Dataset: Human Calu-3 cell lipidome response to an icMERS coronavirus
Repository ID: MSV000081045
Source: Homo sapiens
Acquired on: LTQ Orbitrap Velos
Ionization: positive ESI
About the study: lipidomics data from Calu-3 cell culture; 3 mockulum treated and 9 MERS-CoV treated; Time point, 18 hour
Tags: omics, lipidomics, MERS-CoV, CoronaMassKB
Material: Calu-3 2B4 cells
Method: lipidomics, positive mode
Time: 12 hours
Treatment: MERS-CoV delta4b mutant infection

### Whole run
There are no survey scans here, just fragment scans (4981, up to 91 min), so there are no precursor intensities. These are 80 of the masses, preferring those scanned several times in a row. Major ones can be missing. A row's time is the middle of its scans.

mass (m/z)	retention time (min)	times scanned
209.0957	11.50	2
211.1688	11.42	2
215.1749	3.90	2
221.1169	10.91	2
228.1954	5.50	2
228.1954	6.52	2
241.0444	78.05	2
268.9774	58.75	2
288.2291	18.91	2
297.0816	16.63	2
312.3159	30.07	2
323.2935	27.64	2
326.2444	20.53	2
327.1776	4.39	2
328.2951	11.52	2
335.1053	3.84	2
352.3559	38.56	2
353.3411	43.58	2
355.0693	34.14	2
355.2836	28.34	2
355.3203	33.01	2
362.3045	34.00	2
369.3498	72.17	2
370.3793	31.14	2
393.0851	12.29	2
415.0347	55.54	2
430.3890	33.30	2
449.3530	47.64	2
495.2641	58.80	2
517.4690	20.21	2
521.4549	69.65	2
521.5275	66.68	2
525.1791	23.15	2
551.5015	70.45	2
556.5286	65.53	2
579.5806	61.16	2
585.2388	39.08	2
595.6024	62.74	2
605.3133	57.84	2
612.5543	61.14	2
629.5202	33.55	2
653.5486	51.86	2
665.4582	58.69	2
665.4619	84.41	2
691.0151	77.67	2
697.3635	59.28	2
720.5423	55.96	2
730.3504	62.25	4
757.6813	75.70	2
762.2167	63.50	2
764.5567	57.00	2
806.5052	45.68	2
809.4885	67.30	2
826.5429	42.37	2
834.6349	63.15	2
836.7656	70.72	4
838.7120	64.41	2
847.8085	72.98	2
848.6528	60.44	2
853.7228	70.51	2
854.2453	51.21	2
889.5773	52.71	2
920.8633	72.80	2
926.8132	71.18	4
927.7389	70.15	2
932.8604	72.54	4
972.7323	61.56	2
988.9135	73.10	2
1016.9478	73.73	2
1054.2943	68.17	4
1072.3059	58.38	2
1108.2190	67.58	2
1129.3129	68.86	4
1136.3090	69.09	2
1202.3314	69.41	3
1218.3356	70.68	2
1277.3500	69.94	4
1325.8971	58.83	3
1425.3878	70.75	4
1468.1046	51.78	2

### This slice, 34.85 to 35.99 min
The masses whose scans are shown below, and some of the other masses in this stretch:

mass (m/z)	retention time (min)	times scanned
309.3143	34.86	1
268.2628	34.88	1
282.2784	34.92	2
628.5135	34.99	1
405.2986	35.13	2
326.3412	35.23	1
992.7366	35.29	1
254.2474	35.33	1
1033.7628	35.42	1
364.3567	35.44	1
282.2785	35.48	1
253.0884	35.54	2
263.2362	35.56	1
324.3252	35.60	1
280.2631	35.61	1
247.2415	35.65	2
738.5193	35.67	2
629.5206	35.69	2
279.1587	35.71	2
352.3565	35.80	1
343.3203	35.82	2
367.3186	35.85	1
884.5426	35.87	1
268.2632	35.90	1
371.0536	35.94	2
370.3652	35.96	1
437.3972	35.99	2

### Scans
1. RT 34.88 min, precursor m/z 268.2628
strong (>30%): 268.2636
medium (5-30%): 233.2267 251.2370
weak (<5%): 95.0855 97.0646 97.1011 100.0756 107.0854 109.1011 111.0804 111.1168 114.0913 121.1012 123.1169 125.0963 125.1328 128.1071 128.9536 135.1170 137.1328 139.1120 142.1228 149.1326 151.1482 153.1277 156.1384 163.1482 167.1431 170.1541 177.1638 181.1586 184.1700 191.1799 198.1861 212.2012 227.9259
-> Ion formula C17H34NO+; adduct and structure open.
Peak formulas, by exact mass: 95.0855: C7H11+; 97.0646: C6H9O+; 97.1011: C7H13+; 100.0756: C5H10NO+; 107.0854: C8H11+; 109.1011: C8H13+; 111.0804: C7H11O+; 111.1168: C8H15+; 114.0913: C6H12NO+; 121.1012: C9H13+; 123.1169: C9H15+; 125.0963: C8H13O+; 125.1328: C9H17+; 128.1071: C7H14NO+; 135.1170: C10H15+; 137.1328: C10H17+; 139.1120: C9H15O+; 142.1228: C8H16NO+; 151.1482: C11H19+; 153.1277: C10H17O+; 156.1384: C9H18NO+; 167.1431: C11H19O+; 170.1541: C10H20NO+ (loss of C7H14); 181.1586: C12H21O+ (loss of C5H13N); 184.1700: C11H22NO+ (loss of C6H12); 191.1799: C14H23+; 198.1861: C12H24NO+ (loss of C5H10); 212.2012: C13H26NO+ (loss of C4H8); 233.2267: C17H29+ (loss of H2O + NH3); 251.2370: C17H31O+ (loss of NH3); 268.2636: C17H34NO+ (precursor)

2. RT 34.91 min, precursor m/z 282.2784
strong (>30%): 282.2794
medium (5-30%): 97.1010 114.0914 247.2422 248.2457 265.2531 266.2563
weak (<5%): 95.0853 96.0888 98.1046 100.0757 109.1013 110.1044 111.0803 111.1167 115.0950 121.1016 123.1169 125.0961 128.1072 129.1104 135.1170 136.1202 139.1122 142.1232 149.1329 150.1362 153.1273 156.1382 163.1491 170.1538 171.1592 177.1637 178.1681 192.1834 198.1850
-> Ion formula C18H36NO+; adduct and structure open.
Peak formulas, by exact mass: 95.0853: C7H11+; 97.1010: C7H13+; 100.0757: C5H10NO+; 109.1013: C8H13+; 111.0803: C7H11O+; 111.1167: C8H15+; 114.0914: C6H12NO+; 121.1016: C9H13+; 123.1169: C9H15+; 125.0961: C8H13O+; 128.1072: C7H14NO+; 135.1170: C10H15+; 139.1122: C9H15O+; 142.1232: C8H16NO+; 149.1329: C11H17+; 153.1273: C10H17O+; 156.1382: C9H18NO+; 170.1538: C10H20NO+; 198.1850: C12H24NO+ (loss of C6H12); 247.2422: C18H31+ (loss of H2O + NH3); 265.2531: C18H33O+ (loss of NH3); 282.2794: C18H36NO+ (precursor)

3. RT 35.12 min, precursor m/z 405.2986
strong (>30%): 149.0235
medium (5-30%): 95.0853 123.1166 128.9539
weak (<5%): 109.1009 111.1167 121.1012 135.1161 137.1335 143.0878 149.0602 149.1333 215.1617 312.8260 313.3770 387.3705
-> Ion formula probably C25H41O4+. Class: Benzene and substituted derivatives.
Peak formulas, by exact mass: 95.0853: C7H11+; 109.1009: C8H13+; 123.1166: C9H15+; 149.0235: C8H5O3+; 149.0602: C9H9O2+

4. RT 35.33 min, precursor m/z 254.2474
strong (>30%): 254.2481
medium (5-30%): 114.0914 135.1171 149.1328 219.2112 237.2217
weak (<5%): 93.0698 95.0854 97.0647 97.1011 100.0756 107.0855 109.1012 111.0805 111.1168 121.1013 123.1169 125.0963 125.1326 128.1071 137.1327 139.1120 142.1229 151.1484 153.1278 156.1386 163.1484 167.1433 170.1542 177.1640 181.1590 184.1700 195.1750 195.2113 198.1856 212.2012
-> C16H32NO+; most likely C16H31NO as [M+H]+. No structure assigned. Class: Fatty Acyls.
Peak formulas, by exact mass: 95.0854: C7H11+; 97.0647: C6H9O+; 97.1011: C7H13+; 100.0756: C5H10NO+; 107.0855: C8H11+; 109.1012: C8H13+; 111.0805: C7H11O+; 111.1168: C8H15+; 114.0914: C6H12NO+; 121.1013: C9H13+; 123.1169: C9H15+; 125.0963: C8H13O+; 125.1326: C9H17+; 128.1071: C7H14NO+; 135.1171: C10H15+; 137.1327: C10H17+; 139.1120: C9H15O+; 142.1229: C8H16NO+; 153.1278: C10H17O+; 156.1386: C9H18NO+ (loss of C7H14); 167.1433: C11H19O+ (loss of C5H13N); 170.1542: C10H20NO+ (loss of C6H12); 184.1700: C11H22NO+ (loss of C5H10); 198.1856: C12H24NO+ (loss of C4H8); 219.2112: C16H27+ (loss of H2O + NH3); 237.2217: C16H29O+ (loss of NH3); 254.2481: C16H32NO+ (precursor)

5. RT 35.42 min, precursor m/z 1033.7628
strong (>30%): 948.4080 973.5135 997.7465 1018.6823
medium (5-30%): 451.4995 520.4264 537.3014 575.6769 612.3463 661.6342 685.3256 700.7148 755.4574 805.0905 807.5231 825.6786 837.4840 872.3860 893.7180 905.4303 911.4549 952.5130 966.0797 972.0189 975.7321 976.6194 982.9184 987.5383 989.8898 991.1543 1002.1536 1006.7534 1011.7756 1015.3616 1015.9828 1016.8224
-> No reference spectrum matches. No confident formula. Precursor loses HCN to 1006.7534, 2 H2O to 997.7465.

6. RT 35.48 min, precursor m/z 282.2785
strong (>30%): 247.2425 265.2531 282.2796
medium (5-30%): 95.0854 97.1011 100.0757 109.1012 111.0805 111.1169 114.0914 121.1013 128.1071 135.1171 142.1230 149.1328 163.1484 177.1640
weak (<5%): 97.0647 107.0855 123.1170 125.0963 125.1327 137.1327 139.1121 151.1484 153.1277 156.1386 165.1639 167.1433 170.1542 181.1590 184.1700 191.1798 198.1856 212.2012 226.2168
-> Lipid FA 18:1 amide (C18H35NO, [M+H]+), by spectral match.
Peak formulas, by exact mass: 95.0854: C7H11+; 97.0647: C6H9O+; 97.1011: C7H13+; 100.0757: C5H10NO+; 107.0855: C8H11+; 109.1012: C8H13+; 111.0805: C7H11O+; 111.1169: C8H15+; 114.0914: C6H12NO+; 121.1013: C9H13+; 123.1170: C9H15+; 125.0963: C8H13O+; 125.1327: C9H17+; 128.1071: C7H14NO+; 135.1171: C10H15+; 137.1327: C10H17+; 139.1121: C9H15O+; 142.1230: C8H16NO+; 149.1328: C11H17+; 151.1484: C11H19+; 153.1277: C10H17O+; 156.1386: C9H18NO+; 165.1639: C12H21+; 167.1433: C11H19O+; 170.1542: C10H20NO+; 181.1590: C12H21O+; 184.1700: C11H22NO+ (loss of C7H14); 198.1856: C12H24NO+ (loss of C6H12); 212.2012: C13H26NO+ (loss of C5H10); 226.2168: C14H28NO+ (loss of C4H8); 247.2425: C18H31+ (loss of H2O + NH3); 265.2531: C18H33O+ (loss of NH3); 282.2796: C18H36NO+ (precursor)

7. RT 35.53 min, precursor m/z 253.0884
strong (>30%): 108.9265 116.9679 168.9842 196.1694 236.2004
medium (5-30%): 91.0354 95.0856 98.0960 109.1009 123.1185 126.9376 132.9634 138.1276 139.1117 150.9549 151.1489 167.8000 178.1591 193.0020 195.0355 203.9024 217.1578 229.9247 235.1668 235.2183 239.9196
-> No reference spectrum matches. No confident formula. Fragments with one fitting formula: 139.1117 C9H15O+, 109.1009 C8H13+, 95.0856 C7H11+.

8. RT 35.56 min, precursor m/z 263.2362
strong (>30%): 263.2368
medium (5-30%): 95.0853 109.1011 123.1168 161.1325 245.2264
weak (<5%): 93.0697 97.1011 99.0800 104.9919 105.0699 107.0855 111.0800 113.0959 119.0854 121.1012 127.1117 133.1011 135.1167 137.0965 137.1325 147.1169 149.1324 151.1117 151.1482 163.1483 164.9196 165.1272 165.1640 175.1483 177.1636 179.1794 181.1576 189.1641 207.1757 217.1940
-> Ion formula C18H31O+; adduct and structure open. Class: Fatty Acyls.
Peak formulas, by exact mass: 93.0697: C7H9+; 95.0853: C7H11+; 97.1011: C7H13+; 107.0855: C8H11+; 109.1011: C8H13+; 111.0800: C7H11O+; 113.0959: C7H13O+; 119.0854: C9H11+; 121.1012: C9H13+; 123.1168: C9H15+; 133.1011: C10H13+; 135.1167: C10H15+; 137.0965: C9H13O+; 137.1325: C10H17+; 147.1169: C11H15+; 149.1324: C11H17+; 151.1117: C10H15O+; 151.1482: C11H19+; 161.1325: C12H17+; 163.1483: C12H19+; 165.1640: C12H21+ (loss of C6H10O); 175.1483: C13H19+ (loss of C5H12O); 177.1636: C13H21+ (loss of C5H10O); 179.1794: C13H23+ (loss of C5H8O); 189.1641: C14H21+ (loss of C4H10O); 245.2264: C18H29+ (loss of H2O); 263.2368: C18H31O+ (precursor)

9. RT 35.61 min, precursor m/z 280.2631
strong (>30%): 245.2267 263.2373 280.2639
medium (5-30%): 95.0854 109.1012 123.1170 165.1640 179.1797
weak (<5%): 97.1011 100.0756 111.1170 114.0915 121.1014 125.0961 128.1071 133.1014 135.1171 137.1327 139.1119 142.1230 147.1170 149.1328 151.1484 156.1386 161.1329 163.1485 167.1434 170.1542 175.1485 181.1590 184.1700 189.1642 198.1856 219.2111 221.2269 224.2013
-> Ion formula C18H34NO+; adduct and structure open.
Peak formulas, by exact mass: 95.0854: C7H11+; 97.1011: C7H13+; 109.1012: C8H13+; 114.0915: C6H12NO+; 121.1014: C9H13+; 123.1170: C9H15+; 128.1071: C7H14NO+; 133.1014: C10H13+; 135.1171: C10H15+; 137.1327: C10H17+; 142.1230: C8H16NO+; 147.1170: C11H15+; 149.1328: C11H17+; 151.1484: C11H19+; 156.1386: C9H18NO+; 163.1485: C12H19+; 165.1640: C12H21+; 170.1542: C10H20NO+; 179.1797: C13H23+; 184.1700: C11H22NO+ (loss of C7H12); 198.1856: C12H24NO+ (loss of C6H10); 221.2269: C16H29+ (loss of C2H5NO); 245.2267: C18H29+ (loss of H2O + NH3); 263.2373: C18H31O+ (loss of NH3); 280.2639: C18H34NO+ (precursor)

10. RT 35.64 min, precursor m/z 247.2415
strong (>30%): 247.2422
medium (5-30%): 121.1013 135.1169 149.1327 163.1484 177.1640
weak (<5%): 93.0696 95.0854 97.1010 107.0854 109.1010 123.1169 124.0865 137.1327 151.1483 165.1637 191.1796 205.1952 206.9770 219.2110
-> Ion formula C18H31+; adduct and structure open.
Peak formulas, by exact mass: 93.0696: C7H9+; 95.0854: C7H11+; 97.1010: C7H13+; 107.0854: C8H11+; 109.1010: C8H13+; 121.1013: C9H13+; 123.1169: C9H15+; 135.1169: C10H15+; 137.1327: C10H17+; 149.1327: C11H17+ (loss of C7H14); 151.1483: C11H19+ (loss of C7H12); 163.1484: C12H19+ (loss of C6H12); 165.1637: C12H21+ (loss of C6H10); 177.1640: C13H21+ (loss of C5H10); 191.1796: C14H23+ (loss of C4H8); 205.1952: C15H25+ (loss of C3H6); 247.2422: C18H31+ (precursor)

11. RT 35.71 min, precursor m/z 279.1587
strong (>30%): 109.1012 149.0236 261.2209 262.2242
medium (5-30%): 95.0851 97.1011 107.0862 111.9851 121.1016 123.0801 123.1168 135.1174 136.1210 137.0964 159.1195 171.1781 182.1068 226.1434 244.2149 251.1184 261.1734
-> C16H23O4+; most likely C16H22O4 as [M+H]+. No structure assigned. A better scan would help confirm this.
Ranked candidates for C16H22O4 [M+H]+: Dibutyl phthalate, CCCCOC(=O)c1ccccc1C(=O)OCCCC 27%; Octyl hydrogen phthalate, CCCCCCCCOC(=O)c1ccccc1C(=O)O 3%; other 70%
Peak formulas, by exact mass: 95.0851: C7H11+; 97.1011: C7H13+; 107.0862: C8H11+; 109.1012: C8H13+; 121.1016: C9H13+; 123.0801: C8H11O+; 123.1168: C9H15+; 135.1174: C10H15+; 137.0964: C9H13O+; 149.0236: C8H5O3+

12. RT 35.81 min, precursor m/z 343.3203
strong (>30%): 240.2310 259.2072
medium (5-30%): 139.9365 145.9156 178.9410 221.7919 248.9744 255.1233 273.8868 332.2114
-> Ion formula probably C21H43O3+. A better scan would help confirm this.

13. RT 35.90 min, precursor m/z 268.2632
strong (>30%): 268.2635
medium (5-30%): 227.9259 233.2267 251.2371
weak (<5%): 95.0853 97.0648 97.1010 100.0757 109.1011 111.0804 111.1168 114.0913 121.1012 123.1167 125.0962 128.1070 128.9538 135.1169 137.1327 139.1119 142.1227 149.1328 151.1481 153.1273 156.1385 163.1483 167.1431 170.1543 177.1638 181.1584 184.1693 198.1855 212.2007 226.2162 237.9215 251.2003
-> Ion formula C17H34NO+; adduct and structure open.
Peak formulas, by exact mass: 95.0853: C7H11+; 97.0648: C6H9O+; 97.1010: C7H13+; 100.0757: C5H10NO+; 109.1011: C8H13+; 111.0804: C7H11O+; 111.1168: C8H15+; 114.0913: C6H12NO+; 121.1012: C9H13+; 123.1167: C9H15+; 125.0962: C8H13O+; 128.1070: C7H14NO+; 135.1169: C10H15+; 137.1327: C10H17+; 139.1119: C9H15O+; 142.1227: C8H16NO+; 151.1481: C11H19+; 153.1273: C10H17O+; 156.1385: C9H18NO+; 167.1431: C11H19O+; 170.1543: C10H20NO+ (loss of C7H14); 184.1693: C11H22NO+ (loss of C6H12); 198.1855: C12H24NO+ (loss of C5H10); 212.2007: C13H26NO+ (loss of C4H8); 233.2267: C17H29+ (loss of H2O + NH3); 251.2371: C17H31O+ (loss of NH3); 268.2635: C17H34NO+ (precursor)

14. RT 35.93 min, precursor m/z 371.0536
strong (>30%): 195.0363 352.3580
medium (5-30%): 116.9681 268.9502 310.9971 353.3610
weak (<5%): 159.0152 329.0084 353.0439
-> Reads as metal adduct ion.

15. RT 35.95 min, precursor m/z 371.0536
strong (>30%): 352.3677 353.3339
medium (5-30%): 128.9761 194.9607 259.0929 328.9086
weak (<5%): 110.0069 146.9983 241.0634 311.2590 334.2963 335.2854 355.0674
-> Reads as metal adduct ion. A better scan would help confirm this.

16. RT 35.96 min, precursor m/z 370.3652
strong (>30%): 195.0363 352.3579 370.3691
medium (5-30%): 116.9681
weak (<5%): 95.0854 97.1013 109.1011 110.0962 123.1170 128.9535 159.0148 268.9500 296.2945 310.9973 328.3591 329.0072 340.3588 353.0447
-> C23H48NO2+; most likely C23H47NO2 as [M+H]+. No structure assigned.
Peak formulas, by exact mass: 352.3579: C23H46NO+ (loss of H2O); 370.3691: C23H48NO2+ (precursor)

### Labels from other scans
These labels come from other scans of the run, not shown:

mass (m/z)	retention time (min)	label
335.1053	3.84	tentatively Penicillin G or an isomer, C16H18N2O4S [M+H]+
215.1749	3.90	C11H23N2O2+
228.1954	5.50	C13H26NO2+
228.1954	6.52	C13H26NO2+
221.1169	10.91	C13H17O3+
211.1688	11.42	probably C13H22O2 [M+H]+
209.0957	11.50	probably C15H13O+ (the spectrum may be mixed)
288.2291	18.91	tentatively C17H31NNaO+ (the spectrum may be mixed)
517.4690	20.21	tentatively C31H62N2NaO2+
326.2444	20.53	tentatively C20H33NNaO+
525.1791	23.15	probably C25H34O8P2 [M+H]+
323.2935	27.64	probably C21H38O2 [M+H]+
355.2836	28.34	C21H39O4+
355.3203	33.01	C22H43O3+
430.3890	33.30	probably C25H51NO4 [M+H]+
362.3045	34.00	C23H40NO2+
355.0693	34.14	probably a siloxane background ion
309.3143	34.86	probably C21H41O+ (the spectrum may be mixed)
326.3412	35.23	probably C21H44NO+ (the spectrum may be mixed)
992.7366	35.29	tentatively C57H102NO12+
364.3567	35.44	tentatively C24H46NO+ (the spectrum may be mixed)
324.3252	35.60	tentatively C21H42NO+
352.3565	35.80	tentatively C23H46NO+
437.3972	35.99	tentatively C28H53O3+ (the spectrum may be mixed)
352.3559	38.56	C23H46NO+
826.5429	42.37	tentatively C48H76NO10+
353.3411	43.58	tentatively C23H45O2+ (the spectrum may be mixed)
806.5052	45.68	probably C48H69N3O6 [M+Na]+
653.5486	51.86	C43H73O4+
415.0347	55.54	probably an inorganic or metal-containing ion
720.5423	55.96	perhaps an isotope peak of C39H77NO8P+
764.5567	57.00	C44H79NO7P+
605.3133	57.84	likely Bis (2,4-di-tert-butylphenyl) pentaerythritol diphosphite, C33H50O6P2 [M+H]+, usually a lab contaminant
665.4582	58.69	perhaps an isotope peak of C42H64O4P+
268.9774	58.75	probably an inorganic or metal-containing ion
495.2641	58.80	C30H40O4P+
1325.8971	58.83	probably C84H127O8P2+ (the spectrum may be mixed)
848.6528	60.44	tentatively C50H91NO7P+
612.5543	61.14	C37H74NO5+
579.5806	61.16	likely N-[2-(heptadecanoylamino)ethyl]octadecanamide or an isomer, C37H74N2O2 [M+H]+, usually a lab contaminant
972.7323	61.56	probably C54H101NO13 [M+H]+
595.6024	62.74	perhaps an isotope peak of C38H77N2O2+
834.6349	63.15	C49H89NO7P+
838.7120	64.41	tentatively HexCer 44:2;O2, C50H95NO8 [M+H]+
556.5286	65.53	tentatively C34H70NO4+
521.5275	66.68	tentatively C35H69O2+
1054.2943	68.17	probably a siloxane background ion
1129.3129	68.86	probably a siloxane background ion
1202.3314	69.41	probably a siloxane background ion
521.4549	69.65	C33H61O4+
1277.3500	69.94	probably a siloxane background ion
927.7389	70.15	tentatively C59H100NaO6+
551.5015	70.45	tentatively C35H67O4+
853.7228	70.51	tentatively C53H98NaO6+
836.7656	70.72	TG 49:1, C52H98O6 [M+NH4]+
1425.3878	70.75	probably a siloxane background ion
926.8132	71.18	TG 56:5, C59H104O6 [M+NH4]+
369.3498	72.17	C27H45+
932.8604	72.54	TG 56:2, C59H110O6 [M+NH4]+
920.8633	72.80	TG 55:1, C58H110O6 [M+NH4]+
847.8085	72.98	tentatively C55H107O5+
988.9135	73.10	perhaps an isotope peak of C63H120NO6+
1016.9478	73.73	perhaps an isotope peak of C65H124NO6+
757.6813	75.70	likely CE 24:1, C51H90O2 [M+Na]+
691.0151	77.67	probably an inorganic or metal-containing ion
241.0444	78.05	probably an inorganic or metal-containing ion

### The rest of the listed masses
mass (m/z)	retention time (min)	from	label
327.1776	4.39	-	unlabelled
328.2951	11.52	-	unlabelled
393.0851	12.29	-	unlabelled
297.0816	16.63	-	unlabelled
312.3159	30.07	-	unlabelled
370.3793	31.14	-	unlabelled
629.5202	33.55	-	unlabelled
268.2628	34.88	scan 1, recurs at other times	C17H34NO+ (perhaps background, or a peak's tail)
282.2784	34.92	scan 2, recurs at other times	C18H36NO+ (perhaps background, or a peak's tail)
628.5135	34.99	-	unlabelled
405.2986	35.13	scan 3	tentatively C25H41O4+
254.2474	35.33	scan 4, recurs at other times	probably C16H31NO [M+H]+ (perhaps background, or a peak's tail)
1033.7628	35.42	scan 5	unlabelled
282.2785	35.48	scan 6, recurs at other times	putatively FA 18:1 amide, C18H35NO [M+H]+, usually a lab contaminant (perhaps background, or a peak's tail)
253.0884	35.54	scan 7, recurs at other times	unlabelled (perhaps background, or a peak's tail)
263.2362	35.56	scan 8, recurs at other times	C18H31O+ (perhaps background, or a peak's tail)
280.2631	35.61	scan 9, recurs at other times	C18H34NO+ (perhaps background, or a peak's tail)
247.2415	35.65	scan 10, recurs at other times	C18H31+ (perhaps background, or a peak's tail)
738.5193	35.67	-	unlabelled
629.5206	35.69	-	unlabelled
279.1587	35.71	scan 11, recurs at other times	probably C16H22O4 [M+H]+ (perhaps background, or a peak's tail)
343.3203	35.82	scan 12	tentatively C21H43O3+
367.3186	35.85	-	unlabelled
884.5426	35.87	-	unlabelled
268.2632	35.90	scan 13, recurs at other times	C17H34NO+ (perhaps background, or a peak's tail)
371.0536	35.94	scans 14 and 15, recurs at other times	probably a metal adduct ion (perhaps background, or a peak's tail)
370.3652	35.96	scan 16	probably C23H47NO2 [M+H]+
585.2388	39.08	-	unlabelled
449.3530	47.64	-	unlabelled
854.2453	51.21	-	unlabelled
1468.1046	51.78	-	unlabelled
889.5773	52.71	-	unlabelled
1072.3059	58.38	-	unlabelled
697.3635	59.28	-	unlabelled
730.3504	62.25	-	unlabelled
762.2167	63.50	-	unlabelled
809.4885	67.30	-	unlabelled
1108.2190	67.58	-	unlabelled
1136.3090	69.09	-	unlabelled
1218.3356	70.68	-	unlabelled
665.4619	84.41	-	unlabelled